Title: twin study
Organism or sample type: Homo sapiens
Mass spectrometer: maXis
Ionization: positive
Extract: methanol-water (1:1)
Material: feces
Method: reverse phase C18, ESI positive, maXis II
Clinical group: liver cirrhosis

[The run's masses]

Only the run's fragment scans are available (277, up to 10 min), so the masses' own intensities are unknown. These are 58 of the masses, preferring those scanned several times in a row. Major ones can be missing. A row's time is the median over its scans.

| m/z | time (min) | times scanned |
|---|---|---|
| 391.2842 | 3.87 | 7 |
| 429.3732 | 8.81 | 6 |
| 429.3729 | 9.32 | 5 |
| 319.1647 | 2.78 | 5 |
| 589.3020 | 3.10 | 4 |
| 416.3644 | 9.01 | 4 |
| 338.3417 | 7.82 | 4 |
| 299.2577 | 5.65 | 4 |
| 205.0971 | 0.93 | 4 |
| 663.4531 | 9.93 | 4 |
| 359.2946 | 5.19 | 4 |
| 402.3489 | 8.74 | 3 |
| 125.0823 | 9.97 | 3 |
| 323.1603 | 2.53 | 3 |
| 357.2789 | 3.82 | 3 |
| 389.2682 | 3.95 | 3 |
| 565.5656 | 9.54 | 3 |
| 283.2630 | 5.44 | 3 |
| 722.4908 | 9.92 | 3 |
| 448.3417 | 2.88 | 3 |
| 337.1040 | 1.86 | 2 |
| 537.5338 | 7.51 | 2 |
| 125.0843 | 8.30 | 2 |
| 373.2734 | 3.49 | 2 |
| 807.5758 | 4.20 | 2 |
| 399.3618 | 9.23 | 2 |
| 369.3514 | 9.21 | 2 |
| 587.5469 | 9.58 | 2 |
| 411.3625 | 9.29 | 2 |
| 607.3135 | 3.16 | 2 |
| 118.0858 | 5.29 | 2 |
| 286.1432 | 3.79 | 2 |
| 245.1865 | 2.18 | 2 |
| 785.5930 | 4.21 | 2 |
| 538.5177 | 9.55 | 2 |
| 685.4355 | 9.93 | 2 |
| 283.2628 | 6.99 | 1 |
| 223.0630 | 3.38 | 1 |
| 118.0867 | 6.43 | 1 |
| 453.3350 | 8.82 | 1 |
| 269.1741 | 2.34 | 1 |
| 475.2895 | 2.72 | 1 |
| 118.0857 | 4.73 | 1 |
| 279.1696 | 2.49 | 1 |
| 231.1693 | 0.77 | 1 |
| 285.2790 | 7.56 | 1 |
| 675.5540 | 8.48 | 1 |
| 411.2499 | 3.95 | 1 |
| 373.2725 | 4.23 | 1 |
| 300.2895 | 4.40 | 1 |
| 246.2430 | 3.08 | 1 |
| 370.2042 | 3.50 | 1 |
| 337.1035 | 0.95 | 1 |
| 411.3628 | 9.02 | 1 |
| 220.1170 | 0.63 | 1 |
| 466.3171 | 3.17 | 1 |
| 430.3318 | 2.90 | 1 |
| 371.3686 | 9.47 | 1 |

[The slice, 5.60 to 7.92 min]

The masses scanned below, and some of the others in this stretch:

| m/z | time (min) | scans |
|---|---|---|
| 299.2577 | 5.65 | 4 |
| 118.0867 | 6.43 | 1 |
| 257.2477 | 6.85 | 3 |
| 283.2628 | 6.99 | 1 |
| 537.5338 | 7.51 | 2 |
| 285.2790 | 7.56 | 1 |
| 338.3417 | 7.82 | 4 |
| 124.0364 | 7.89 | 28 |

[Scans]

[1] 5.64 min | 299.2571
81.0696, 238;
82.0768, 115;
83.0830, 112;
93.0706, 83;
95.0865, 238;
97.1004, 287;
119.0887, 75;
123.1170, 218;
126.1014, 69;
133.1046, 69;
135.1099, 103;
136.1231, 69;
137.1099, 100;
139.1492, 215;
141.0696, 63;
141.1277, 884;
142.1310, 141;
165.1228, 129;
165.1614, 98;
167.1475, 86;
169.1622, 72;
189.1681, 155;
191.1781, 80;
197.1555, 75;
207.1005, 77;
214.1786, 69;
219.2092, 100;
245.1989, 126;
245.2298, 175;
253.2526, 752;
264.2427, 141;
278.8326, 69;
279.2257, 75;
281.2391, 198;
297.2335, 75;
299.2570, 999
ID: The ion is C18H35O3+. Confidence 0.99.
Assigned peaks: m/z 299.2570 C18H35O3+ precursor | m/z 253.2526 C17H33O+ (CH2O2 lost) | m/z 219.2092 C16H27+ | m/z 141.1277 C9H17O+ (C9H18O2 lost) | m/z 123.1170 C9H15+ (C9H20O3 lost) | m/z 97.1004 C7H13+ | m/z 93.0706 C7H9+ | m/z 81.0696 C6H9+

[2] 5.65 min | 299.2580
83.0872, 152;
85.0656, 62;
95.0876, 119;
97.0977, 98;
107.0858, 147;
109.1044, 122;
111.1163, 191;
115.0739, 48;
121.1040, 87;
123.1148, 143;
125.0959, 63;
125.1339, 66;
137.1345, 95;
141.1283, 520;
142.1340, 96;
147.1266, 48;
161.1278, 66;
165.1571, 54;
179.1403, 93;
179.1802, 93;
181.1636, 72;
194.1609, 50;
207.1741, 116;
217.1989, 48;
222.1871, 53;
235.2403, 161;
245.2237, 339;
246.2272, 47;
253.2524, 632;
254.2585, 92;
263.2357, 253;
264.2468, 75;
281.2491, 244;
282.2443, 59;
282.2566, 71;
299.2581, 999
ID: The ion is C18H35O3+. This scan alone may not settle the call.

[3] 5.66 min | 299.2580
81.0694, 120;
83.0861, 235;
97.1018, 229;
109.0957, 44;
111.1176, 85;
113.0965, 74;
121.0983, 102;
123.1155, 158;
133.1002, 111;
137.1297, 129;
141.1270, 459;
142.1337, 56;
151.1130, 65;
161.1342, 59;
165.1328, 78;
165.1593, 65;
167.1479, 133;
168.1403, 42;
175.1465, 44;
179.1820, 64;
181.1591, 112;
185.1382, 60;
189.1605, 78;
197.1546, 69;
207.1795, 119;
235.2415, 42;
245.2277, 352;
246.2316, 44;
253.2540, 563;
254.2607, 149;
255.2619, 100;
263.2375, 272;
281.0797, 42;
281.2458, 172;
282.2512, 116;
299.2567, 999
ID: C18H35O3+; most likely C18H34O3 as [M+H]+. No structure assigned.

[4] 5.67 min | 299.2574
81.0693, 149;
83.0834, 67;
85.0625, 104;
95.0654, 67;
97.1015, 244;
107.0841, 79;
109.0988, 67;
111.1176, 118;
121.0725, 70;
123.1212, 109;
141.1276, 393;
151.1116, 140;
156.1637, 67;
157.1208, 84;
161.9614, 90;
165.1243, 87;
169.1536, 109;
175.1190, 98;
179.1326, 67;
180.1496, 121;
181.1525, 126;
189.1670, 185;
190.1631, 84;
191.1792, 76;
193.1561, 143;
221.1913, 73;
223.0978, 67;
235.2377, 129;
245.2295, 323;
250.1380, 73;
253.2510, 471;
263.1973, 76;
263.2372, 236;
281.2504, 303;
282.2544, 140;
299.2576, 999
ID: The ion is C18H35O3+.

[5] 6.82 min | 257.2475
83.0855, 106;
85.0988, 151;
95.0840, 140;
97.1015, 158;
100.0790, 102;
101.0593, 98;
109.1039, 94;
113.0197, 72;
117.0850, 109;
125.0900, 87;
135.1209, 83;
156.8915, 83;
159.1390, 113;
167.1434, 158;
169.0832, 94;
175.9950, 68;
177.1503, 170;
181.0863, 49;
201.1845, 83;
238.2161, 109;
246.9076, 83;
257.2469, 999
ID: C16H33O2+; most likely C16H32O2 as [M+H]+. No structure assigned.

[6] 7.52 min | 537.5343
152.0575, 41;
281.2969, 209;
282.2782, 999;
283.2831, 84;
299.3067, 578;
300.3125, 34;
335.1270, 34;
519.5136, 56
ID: [M+H]+ of C34H68N2O2; a weak lead is N-[2-(hexadecanoylamino)ethyl]hexadecanamide, CCCCCCCCCCCCCCCC(=O)NCCNC(=O)CCCCCCCCCCCCCCC or something close to it. This scan alone may not settle the call. Confidence 0.63.
Assigned peaks: m/z 282.2782 C18H36NO+

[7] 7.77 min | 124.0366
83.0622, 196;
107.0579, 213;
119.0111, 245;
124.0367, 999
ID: Tentative composition C4H7NNaO2+. This scan alone may not settle the call.

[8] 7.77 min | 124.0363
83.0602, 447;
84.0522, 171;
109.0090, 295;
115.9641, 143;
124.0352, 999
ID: Tentative composition C4H7NNaO2+. This scan alone may not settle the call.

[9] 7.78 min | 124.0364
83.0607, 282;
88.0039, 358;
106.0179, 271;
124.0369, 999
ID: Tentative composition C6H6NO2+.

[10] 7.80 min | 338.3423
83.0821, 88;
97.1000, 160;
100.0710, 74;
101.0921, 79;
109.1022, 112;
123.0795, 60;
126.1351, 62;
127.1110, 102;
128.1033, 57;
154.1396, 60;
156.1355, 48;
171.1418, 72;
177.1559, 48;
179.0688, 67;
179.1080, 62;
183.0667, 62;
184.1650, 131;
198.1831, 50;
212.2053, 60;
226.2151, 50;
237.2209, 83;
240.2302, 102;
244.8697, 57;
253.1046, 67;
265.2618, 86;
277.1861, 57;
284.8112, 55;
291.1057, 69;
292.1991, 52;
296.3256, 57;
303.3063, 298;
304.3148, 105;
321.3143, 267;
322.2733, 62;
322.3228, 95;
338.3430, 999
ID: Tentative composition C22H44NO+.

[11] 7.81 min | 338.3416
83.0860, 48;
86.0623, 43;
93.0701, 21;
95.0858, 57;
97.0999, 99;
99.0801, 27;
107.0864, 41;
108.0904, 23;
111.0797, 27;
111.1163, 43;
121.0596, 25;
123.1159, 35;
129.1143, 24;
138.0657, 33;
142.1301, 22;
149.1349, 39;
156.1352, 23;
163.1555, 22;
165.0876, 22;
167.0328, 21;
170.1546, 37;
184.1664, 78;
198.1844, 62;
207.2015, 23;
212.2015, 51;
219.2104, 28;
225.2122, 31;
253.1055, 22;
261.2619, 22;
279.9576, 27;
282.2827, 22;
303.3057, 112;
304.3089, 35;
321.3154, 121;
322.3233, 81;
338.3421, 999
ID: Tentatively the lipid FA 22:1 amide (C22H43NO, [M+H]+).

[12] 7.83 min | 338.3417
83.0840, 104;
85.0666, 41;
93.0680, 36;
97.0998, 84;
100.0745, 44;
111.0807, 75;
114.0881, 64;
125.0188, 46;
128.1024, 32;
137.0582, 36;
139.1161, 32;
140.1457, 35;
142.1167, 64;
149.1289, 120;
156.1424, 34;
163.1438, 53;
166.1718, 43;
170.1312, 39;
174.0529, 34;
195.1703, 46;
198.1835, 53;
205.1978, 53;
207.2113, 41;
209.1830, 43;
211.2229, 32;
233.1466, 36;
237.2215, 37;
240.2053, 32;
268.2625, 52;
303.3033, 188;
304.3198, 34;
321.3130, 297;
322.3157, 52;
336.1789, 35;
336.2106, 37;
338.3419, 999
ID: Likely the lipid FA 22:1 amide (C22H43NO, [M+H]+).

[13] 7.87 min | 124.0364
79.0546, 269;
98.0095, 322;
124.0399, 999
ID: Tentative composition C4H7NNaO2+. This scan alone may not settle the call.

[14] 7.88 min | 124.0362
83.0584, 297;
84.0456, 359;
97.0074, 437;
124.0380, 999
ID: Tentative composition C4H7NNaO2+. This scan alone may not settle the call.

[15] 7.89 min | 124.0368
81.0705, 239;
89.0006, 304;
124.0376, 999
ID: Tentative composition C4H7NNaO2+. This scan alone may not settle the call.

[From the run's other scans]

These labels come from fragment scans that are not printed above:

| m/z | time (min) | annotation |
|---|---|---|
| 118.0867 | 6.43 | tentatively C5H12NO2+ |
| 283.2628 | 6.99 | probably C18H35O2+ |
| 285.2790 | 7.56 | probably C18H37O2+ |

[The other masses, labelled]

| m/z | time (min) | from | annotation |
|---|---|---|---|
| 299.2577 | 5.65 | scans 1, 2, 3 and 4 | probably C18H34O3 [M+H]+ |
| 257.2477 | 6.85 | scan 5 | probably C16H32O2 [M+H]+ |
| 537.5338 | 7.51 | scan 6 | tentatively N-[2-(hexadecanoylamino)ethyl]hexadecanamide or an isomer, C34H68N2O2 [M+H]+, usually a lab contaminant |
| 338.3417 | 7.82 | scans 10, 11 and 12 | likely FA 22:1 amide, C22H43NO [M+H]+, usually a lab contaminant |
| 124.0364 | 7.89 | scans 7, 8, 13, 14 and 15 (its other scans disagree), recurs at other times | tentatively C4H7NNaO2+ (perhaps background, or a peak's tail) |